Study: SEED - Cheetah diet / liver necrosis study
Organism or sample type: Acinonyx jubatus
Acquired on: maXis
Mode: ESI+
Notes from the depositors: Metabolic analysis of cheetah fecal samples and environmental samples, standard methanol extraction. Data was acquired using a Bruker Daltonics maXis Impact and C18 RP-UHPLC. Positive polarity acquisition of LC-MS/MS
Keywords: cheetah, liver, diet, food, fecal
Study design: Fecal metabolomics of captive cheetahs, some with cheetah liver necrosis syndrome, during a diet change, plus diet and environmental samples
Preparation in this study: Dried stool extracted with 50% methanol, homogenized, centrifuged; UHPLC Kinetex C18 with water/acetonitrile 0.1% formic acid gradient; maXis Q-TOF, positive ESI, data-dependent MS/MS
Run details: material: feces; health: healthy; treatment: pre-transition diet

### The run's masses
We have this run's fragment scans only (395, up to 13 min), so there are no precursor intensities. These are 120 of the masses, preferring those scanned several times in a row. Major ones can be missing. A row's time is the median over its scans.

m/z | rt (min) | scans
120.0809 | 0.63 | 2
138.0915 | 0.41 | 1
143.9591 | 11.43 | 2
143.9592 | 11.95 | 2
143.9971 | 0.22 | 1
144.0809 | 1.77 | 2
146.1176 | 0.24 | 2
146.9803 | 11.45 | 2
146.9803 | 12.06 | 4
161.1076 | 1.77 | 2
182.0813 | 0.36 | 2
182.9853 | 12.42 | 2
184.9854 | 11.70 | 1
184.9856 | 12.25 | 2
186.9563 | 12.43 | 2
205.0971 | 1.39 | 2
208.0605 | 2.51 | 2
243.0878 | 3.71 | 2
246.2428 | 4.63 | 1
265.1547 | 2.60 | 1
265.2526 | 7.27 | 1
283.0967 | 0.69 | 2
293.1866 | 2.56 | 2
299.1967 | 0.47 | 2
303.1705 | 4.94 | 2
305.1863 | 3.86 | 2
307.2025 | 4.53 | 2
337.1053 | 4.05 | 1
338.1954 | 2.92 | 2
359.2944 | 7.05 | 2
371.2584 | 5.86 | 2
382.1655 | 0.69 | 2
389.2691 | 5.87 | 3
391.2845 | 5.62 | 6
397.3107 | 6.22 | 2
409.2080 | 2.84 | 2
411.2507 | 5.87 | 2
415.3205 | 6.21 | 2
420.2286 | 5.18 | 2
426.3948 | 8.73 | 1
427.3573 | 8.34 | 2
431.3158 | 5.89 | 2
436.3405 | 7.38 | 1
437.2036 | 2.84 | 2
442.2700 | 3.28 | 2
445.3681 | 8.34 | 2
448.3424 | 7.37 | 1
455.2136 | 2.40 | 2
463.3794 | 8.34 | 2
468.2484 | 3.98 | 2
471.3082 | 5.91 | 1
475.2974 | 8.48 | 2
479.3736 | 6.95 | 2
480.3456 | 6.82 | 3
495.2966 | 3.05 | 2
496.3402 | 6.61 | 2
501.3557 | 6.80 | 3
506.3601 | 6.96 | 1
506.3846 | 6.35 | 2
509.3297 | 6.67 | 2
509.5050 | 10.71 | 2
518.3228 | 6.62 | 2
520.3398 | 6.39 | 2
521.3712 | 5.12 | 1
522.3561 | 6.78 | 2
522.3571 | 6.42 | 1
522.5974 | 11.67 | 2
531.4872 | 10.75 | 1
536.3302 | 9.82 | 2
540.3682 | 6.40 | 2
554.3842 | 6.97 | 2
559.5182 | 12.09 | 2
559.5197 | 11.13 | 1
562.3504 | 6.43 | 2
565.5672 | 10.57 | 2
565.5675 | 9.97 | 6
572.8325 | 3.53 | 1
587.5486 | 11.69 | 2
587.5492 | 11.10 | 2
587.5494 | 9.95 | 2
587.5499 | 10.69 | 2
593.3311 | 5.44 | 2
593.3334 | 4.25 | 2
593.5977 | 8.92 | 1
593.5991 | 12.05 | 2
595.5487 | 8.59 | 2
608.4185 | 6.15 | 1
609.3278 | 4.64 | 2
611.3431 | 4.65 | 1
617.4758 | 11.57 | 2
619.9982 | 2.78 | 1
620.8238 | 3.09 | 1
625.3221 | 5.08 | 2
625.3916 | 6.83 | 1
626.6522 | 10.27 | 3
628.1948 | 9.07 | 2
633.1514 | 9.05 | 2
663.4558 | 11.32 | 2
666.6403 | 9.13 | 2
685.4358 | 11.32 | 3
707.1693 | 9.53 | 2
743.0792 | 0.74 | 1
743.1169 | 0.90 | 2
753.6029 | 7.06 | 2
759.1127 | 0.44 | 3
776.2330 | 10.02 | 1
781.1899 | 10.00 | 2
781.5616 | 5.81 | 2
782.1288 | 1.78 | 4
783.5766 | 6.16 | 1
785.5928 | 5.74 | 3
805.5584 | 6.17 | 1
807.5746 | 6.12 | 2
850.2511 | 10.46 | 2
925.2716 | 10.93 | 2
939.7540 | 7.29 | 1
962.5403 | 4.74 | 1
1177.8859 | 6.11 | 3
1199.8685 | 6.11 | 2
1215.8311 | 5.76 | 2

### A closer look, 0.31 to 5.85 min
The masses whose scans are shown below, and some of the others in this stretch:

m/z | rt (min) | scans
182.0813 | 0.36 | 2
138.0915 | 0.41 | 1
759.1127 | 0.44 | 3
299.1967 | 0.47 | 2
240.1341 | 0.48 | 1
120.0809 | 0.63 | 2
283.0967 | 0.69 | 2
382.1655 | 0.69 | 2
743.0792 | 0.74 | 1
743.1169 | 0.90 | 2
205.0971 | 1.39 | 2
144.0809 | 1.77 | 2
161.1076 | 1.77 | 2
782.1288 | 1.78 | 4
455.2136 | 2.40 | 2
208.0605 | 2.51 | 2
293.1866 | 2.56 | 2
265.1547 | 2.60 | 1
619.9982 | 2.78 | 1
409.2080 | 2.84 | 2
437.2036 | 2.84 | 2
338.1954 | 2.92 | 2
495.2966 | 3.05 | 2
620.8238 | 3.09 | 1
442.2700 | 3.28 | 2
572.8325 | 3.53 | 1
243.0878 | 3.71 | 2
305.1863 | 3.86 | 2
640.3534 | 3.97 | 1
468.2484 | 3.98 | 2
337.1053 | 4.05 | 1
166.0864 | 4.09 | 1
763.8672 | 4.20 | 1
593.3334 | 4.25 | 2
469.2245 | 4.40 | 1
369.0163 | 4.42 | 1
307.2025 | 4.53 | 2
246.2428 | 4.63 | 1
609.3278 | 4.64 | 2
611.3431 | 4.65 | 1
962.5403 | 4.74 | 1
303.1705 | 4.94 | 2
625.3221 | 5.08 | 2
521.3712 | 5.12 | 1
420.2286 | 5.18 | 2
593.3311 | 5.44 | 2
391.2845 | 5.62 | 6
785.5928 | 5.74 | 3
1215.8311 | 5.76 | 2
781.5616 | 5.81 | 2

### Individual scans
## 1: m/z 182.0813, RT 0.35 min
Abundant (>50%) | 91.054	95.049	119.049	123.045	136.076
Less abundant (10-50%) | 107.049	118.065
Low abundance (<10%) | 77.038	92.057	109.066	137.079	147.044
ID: [M+H]+, C9H11NO3, NC(Cc1ccc(O)cc1)C(=O)O, Tyrosine [level 2] A positional isomer or stereoisomer could give the same spectrum.
Peak formulas, by exact mass: 147.044 C9H7O2+ loss of H2O + NH3; 136.076 C8H10NO+ tyrosine immonium; 123.045 C7H7O2+ loss of C2H5NO; 119.049 C8H7O+ loss of CH5NO2; 118.065 C8H8N+ loss of CH2O2 + H2O; 107.049 C7H7O+ hydroxybenzyl; 95.049 C6H7O+ from *c1ccc(O)cc1; 91.054 C7H7+ benzyl/tropylium

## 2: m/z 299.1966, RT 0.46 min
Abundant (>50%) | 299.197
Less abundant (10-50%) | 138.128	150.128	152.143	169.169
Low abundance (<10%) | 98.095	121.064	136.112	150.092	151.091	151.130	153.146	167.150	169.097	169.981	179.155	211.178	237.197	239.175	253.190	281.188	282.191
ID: Ion C15H27N2O4+, likely [M+H]+ of C15H26N2O4; structure open. (p = 0.96). Class: Quinolizidines.
Ranked candidates for C15H26N2O4 [M+H]+: O=C(O)CCC(O)C(=O)NCC1CCCN2CCCCC12 (in silico) 0.16; O=C(CC(O)CO)C(=O)NCC1CCCN2CCCCC12 (in silico) 0.03; other 0.81
Peak formulas, by exact mass: 299.197 precursor; 239.175 C13H23N2O2+ loss of C2H4O2; 237.197 C14H25N2O+ loss of CH2O3; 179.155 C11H19N2+; 169.097 C8H13N2O2+; 152.143 C10H18N+; 150.128 C10H16N+; 150.092 C9H12NO+; 138.128 C9H16N+; 136.112 C9H14N+; 121.064 C8H9O+

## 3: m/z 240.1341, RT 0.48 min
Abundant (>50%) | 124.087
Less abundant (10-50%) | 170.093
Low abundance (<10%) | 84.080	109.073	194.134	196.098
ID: Ion C11H18N3O3+, likely [M+H]+ of C11H17N3O3; structure open. (p = 0.86).
Peak formulas, by exact mass: 170.093 C7H12N3O2+ loss of C4H6O; 124.087 C6H10N3+; 84.080 C5H10N+

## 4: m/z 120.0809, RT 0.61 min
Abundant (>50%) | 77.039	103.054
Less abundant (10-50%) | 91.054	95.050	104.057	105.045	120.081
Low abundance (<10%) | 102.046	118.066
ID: Ion formula C8H10N+; adduct and structure open. (p = 1.00).
Peak formulas, by exact mass: 120.081 precursor; 103.054 C8H7+ loss of NH3; 91.054 C7H7+ loss of CH3N; 77.039 C6H5+ loss of C2H5N

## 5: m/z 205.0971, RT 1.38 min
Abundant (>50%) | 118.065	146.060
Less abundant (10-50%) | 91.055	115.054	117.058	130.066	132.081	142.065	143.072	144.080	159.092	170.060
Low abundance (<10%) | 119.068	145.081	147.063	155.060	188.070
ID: [M+H]+, C11H12N2O2, NC(Cc1c[nH]c2ccccc12)C(=O)O, Tryptophan [level 2].
Peak formulas, by exact mass: 170.060 C11H8NO+ loss of H2O + NH3; 159.092 C10H11N2+ tryptophan immonium; 146.060 C9H8NO+ loss of C2H5NO; 144.080 C10H10N+ loss of CH3NO2; 143.072 C10H9N+•; 142.065 C10H8N+ loss of CH5NO2; 132.081 C9H10N+ from *Cc1c[nH]c2ccccc12; 130.066 C9H8N+ indolylmethyl (quinolinium); 118.065 C8H8N+ from *c1c[nH]c2ccccc12; 117.058 C8H7N+•; 115.054 C9H7+ loss of C2H6N2O2; 91.055 C7H7+

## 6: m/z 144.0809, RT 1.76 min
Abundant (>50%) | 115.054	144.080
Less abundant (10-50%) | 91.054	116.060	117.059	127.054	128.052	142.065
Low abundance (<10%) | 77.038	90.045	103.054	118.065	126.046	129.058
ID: Ion formula C10H10N+; adduct and structure open. (p = 1.00). Class: Indoles and derivatives.
Peak formulas, by exact mass: 144.080 precursor; 127.054 C10H7+ loss of NH3; 115.054 C9H7+ loss of CH3N; 103.054 C8H7+ loss of C2H3N; 91.054 C7H7+ loss of C3H3N; 77.038 C6H5+ loss of C4H5N

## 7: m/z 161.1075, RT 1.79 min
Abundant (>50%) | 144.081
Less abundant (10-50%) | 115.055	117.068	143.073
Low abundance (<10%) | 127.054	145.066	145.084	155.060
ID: [M+H]+ of C10H12N2, probably Tryptamine, NCCc1c[nH]c2ccccc12. (p = 0.83). Class: Indoles and derivatives.
Ranked candidates for C10H12N2 [M+H]+: Tryptamine, NCCc1c[nH]c2ccccc12 0.83; other 0.17
Peak formulas, by exact mass: 144.081 C10H10N+ loss of NH3; 143.073 C10H9N+•; 115.055 C9H7+ loss of CH6N2

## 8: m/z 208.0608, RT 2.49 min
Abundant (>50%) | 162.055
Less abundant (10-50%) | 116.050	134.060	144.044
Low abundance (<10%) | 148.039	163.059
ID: Ion C10H10NO4+, likely [M+H]+ of C10H9NO4; structure open. (p = 1.00).
Ranked candidates for C10H9NO4 [M+H]+: 2-(7-hydroxy-2-oxo-1,3-dihydroindol-3-yl)acetic acid, O=C(O)CC1C(=O)Nc2c(O)cccc21 0.14; 2-(6-hydroxy-2-oxo-1,3-dihydroindol-3-yl)acetic acid, O=C(O)CC1C(=O)Nc2cc(O)ccc21 0.05; 2-(5-hydroxy-2-oxo-1,3-dihydroindol-3-yl)acetic acid, O=C(O)CC1C(=O)Nc2ccc(O)cc21 (in silico) 0.03; other 0.78
Peak formulas, by exact mass: 162.055 C9H8NO2+ loss of CH2O2; 148.039 C8H6NO2+ loss of C2H4O2; 144.044 C9H6NO+ loss of CH2O2 + H2O; 134.060 C8H8NO+ loss of C2H2O3; 116.050 C8H6N+ loss of C2H4O4

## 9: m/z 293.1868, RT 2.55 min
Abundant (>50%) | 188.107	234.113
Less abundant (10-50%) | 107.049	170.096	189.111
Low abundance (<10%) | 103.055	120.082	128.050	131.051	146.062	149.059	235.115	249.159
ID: Ion C16H25N2O3+, likely [M]+ of C16H25N2O3; structure open. (p = 0.98). Class: Carboxylic acids and derivatives.
Ranked candidates for C16H25N2O3 [M]+: C[N+](C)(C)CCCC(=O)NC(Cc1ccccc1)C(=O)O (in silico) 0.22; other 0.78
Peak formulas, by exact mass: 249.159 C14H21N2O2+ loss of C2H4O; 234.113 C13H16NO3+ loss of C3H9N; 188.107 C12H14NO+; 149.059 C9H9O2+; 128.050 C9H6N+; 107.049 C7H7O+; 103.055 C8H7+

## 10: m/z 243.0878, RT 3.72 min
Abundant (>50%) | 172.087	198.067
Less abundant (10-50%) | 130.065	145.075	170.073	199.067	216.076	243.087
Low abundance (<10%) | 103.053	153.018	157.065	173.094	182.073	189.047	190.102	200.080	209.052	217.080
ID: [M+H]+ of lumichrome (C12H10N4O2); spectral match. Cc1cc2nc3[nH]c(=O)[nH]c(=O)c3nc2cc1C. Class: Organoheterocyclic compounds / Pteridines and derivatives.
Peak formulas, by exact mass: 243.087 precursor; 216.076 C11H10N3O2+ loss of HCN; 198.067 C11H8N3O+ loss of CH3NO; 172.087 C10H10N3+ loss of C2HNO2; 130.065 C9H8N+

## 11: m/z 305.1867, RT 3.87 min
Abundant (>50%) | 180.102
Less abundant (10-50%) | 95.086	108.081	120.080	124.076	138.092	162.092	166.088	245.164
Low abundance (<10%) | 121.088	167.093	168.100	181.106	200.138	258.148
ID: Ion formula C17H25N2O3+; adduct and structure open. (p = 0.98).
Peak formulas, by exact mass: 258.148 C16H20NO2+ loss of CH5NO; 180.102 C10H14NO2+; 162.092 C10H12NO+; 138.092 C8H12NO+; 124.076 C7H10NO+; 120.080 C8H10N+; 108.081 C7H10N+; 95.086 C7H11+

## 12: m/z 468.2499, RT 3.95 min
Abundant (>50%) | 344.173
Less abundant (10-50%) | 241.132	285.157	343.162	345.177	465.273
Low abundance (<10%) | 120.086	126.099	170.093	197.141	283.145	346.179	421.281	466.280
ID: Ion formula C26H34N3O5+; adduct and structure open. May be an in-source fragment. (p = 0.93).
Peak formulas, by exact mass: 344.173 C19H24N2O4+•; 285.157 C14H23NO5+•; 283.145 C17H19N2O2+; 170.093 C7H12N3O2+

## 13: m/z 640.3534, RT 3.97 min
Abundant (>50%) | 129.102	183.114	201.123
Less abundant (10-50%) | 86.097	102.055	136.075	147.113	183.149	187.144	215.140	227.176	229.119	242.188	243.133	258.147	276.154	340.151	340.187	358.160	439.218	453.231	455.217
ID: Small ions: 147.113 C6H15N2O2+, 129.102 C6H13N2O+, 102.055 C4H8NO2+, 86.097 C5H12N+. Commonly read as 86.097 (leucine or isoleucine immonium), though other structures fit. No formula scored well. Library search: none.

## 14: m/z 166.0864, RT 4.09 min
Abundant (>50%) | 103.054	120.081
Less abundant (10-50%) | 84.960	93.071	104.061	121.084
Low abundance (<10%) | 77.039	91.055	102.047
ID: Likely Phenylalanine, NC(Cc1ccccc1)C(=O)O or a close isomer (C9H11NO2, [M+H]+). (p = 0.74). Class: Carboxylic acids and derivatives.
Ranked candidates for C9H11NO2 [M+H]+: Phenylalanine, NC(Cc1ccccc1)C(=O)O 0.45; other 0.55
Peak formulas, by exact mass: 120.081 C8H10N+ loss of CH2O2; 103.054 C8H7+ loss of CH5NO2; 77.039 C6H5+ loss of C3H7NO2

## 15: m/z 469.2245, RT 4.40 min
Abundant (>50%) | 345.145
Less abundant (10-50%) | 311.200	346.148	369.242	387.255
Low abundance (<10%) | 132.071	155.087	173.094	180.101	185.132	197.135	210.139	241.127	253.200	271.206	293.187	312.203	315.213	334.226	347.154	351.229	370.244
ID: Tentative composition C24H37O7S+. This scan alone may not settle the call. Much of the strong signal is not assigned to this ion.

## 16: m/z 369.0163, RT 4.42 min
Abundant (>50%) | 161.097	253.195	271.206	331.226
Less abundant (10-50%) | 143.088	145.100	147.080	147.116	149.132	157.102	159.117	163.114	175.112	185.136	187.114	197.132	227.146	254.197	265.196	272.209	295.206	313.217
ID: Small ions: 159.117 C12H15+, 149.132 C11H17+, 147.116 C11H15+. No formula scored well. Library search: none.

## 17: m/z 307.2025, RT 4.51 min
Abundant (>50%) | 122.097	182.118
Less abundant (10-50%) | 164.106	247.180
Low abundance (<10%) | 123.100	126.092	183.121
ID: Tentative composition C17H27N2O3+. (p = 0.51).
Peak formulas, by exact mass: 247.180 C15H23N2O+ loss of C2H4O2; 182.118 C10H16NO2+; 164.106 C10H14NO+; 126.092 C7H12NO+; 122.097 C8H12N+

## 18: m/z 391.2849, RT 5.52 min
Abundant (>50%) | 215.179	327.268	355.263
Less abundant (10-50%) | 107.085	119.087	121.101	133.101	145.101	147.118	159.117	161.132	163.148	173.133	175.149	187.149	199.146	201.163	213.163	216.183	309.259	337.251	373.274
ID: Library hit: 12-Ketolithocholic acid; C24H38O4; [M+H]+; CC(CCC(=O)O)C1CCC2C3CCC4CC(O)CCC4(C)C3CC(=O)C12C.
Peak formulas, by exact mass: 373.274 C24H37O3+ loss of H2O; 355.263 C24H35O2+ loss of 2 H2O; 327.268 C23H35O+ loss of CH2O2 + H2O; 215.179 C16H23+; 213.163 C16H21+; 201.163 C15H21+; 175.149 C13H19+; 173.133 C13H17+; 163.148 C12H19+; 161.132 C12H17+; 159.117 C12H15+; 145.101 C11H13+; 133.101 C10H13+; 121.101 C9H13+; 119.087 C9H11+; 107.085 C8H11+

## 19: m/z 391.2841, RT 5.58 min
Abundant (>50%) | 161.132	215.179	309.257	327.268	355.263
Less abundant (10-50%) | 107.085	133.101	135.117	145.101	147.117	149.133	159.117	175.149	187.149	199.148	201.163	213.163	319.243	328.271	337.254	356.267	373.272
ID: 12-Ketolithocholic acid, C24H38O4, [M+H]+, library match (level 2). SMILES CC(CCC(=O)O)C1CCC2C3CCC4CC(O)CCC4(C)C3CC(=O)C12C No standard was run, so an isomer is possible. (Lipids and lipid-like molecules > Steroids and steroid derivatives).
Peak formulas, by exact mass: 355.263 C24H35O2+ loss of 2 H2O; 337.254 C24H33O+ loss of 3 H2O; 327.268 C23H35O+ loss of CH2O2 + H2O; 319.243 C24H31+; 309.257 C23H33+; 215.179 C16H23+; 213.163 C16H21+; 201.163 C15H21+; 199.148 C15H19+; 187.149 C14H19+; 175.149 C13H19+; 161.132 C12H17+; 159.117 C12H15+; 149.133 C11H17+; 147.117 C11H15+; 145.101 C11H13+; 135.117 C10H15+; 133.101 C10H13+; 107.085 C8H11+

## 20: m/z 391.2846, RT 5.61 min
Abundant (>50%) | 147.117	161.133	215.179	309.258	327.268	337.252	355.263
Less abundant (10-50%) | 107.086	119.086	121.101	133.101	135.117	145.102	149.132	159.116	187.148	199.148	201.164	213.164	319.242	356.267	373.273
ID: Neutral formula C24H38O4 ([M+H]+); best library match 12-Ketolithocholic acid, SMILES CC(CCC(=O)O)C1CCC2C3CCC4CC(O)CCC4(C)C3CC(=O)C12C.
Peak formulas, by exact mass: 373.273 C24H37O3+ loss of H2O; 355.263 C24H35O2+ loss of 2 H2O; 337.252 C24H33O+ loss of 3 H2O; 327.268 C23H35O+ loss of CH2O2 + H2O; 319.242 C24H31+; 309.258 C23H33+; 215.179 C16H23+; 213.164 C16H21+; 201.164 C15H21+; 199.148 C15H19+; 187.148 C14H19+; 161.133 C12H17+; 159.116 C12H15+; 149.132 C11H17+; 147.117 C11H15+; 145.102 C11H13+; 135.117 C10H15+; 133.101 C10H13+; 121.101 C9H13+; 119.086 C9H11+; 107.086 C8H11+

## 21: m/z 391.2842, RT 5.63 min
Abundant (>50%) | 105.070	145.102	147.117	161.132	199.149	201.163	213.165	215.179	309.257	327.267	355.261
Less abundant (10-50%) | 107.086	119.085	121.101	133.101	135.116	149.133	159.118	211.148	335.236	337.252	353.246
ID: Ion formula C24H39O4+; adduct and structure open. (p = 1.00). Class: Steroids and steroid derivatives. May be an in-source fragment.
Peak formulas, by exact mass: 337.252 C24H33O+ loss of 3 H2O; 327.267 C23H35O+ loss of CH2O2 + H2O; 215.179 C16H23+; 211.148 C16H19+; 201.163 C15H21+; 199.149 C15H19+; 161.132 C12H17+; 159.118 C12H15+; 149.133 C11H17+; 147.117 C11H15+; 145.102 C11H13+; 133.101 C10H13+; 121.101 C9H13+; 119.085 C9H11+; 107.086 C8H11+; 105.070 C8H9+

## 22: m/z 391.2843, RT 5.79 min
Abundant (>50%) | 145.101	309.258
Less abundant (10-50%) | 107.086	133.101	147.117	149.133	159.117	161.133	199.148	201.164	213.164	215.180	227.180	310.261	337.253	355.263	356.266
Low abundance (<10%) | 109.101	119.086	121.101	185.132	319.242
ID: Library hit: 12-Ketolithocholic acid; C24H38O4; [M+H]+; CC(CCC(=O)O)C1CCC2C3CCC4CC(O)CCC4(C)C3CC(=O)C12C. Belongs to Steroids and steroid derivatives.
Peak formulas, by exact mass: 355.263 C24H35O2+ loss of 2 H2O; 337.253 C24H33O+ loss of 3 H2O; 319.242 C24H31+; 309.258 C23H33+; 227.180 C17H23+; 215.180 C16H23+; 213.164 C16H21+; 201.164 C15H21+; 199.148 C15H19+; 185.132 C14H17+; 161.133 C12H17+; 159.117 C12H15+; 149.133 C11H17+; 147.117 C11H15+; 145.101 C11H13+; 133.101 C10H13+; 121.101 C9H13+; 119.086 C9H11+; 109.101 C8H13+; 107.086 C8H11+

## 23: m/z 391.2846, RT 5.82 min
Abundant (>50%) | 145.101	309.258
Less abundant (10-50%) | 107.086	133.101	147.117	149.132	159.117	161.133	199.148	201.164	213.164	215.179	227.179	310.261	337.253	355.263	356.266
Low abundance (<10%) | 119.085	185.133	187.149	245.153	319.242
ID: 12-Ketolithocholic acid, C24H38O4, [M+H]+, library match (level 2). SMILES CC12CCC(O)CC1CCC1C2CC(=O)C2(C)C(C(C)CCC(=O)O)CCC12 Stereochemistry is not determined.
Peak formulas, by exact mass: 355.263 C24H35O2+ loss of 2 H2O; 337.253 C24H33O+ loss of 3 H2O; 319.242 C24H31+; 309.258 C23H33+; 245.153 C16H21O2+; 227.179 C17H23+; 215.179 C16H23+; 213.164 C16H21+; 201.164 C15H21+; 199.148 C15H19+; 187.149 C14H19+; 185.133 C14H17+; 161.133 C12H17+; 159.117 C12H15+; 149.132 C11H17+; 147.117 C11H15+; 145.101 C11H13+; 133.101 C10H13+; 119.085 C9H11+; 107.086 C8H11+

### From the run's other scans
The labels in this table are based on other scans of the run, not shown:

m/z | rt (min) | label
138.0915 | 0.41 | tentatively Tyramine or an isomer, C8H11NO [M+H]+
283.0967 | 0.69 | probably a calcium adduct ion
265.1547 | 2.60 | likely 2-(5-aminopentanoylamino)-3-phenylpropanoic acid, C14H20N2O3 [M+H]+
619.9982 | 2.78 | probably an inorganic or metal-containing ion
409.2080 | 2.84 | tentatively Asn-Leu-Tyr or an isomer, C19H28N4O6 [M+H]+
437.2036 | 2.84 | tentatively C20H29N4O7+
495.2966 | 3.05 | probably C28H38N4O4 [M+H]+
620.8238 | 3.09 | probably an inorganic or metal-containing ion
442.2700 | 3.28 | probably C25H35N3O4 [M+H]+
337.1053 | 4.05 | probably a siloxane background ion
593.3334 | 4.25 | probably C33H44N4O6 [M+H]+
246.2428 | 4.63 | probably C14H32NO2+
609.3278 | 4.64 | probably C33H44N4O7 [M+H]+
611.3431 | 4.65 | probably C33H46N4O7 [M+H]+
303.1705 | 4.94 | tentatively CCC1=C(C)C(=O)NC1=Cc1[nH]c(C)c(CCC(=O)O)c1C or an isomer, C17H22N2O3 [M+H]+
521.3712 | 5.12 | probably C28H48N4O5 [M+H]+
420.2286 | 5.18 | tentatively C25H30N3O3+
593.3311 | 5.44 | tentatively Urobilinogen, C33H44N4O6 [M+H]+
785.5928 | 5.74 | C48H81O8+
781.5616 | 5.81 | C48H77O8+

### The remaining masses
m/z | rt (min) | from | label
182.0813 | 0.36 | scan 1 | putatively Tyrosine, C9H11NO3 [M+H]+
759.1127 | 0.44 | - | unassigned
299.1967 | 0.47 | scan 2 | probably C15H26N2O4 [M+H]+
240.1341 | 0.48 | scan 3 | probably C11H17N3O3 [M+H]+
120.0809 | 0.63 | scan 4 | C8H10N+
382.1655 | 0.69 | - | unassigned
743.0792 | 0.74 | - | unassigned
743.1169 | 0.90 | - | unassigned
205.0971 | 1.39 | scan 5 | putatively Tryptophan, C11H12N2O2 [M+H]+
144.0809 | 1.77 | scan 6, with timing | probably [M+H-NH3]+ of the molecule that gives 161.1076 (likely Tryptamine)
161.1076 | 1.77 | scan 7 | likely Tryptamine, C10H12N2 [M+H]+
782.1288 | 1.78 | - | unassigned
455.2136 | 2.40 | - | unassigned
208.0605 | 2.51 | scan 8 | probably C10H9NO4 [M+H]+
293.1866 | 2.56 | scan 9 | probably C16H25N2O3 [M]+
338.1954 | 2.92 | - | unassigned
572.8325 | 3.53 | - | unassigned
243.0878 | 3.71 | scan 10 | putatively lumichrome, C12H10N4O2 [M+H]+
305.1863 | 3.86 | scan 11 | C17H25N2O3+
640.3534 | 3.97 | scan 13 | unassigned
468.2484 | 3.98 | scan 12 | probably C26H34N3O5+
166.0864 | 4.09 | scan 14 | likely Phenylalanine or an isomer, C9H11NO2 [M+H]+
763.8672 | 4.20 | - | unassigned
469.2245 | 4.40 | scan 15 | tentatively C24H37O7S+ (the spectrum may be mixed)
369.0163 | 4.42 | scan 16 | unassigned
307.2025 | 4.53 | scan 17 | tentatively C17H27N2O3+
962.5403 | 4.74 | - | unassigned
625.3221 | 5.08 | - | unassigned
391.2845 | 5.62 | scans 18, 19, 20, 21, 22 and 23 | putatively 12-Ketolithocholic acid, C24H38O4 [M+H]+
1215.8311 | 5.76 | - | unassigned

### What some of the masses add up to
- At 1.77 min, 2 masses probably come from one molecule, likely Tryptamine (C10H12N2): 161.1076 [M+H]+ and 144.0809 [M+H-NH3]+.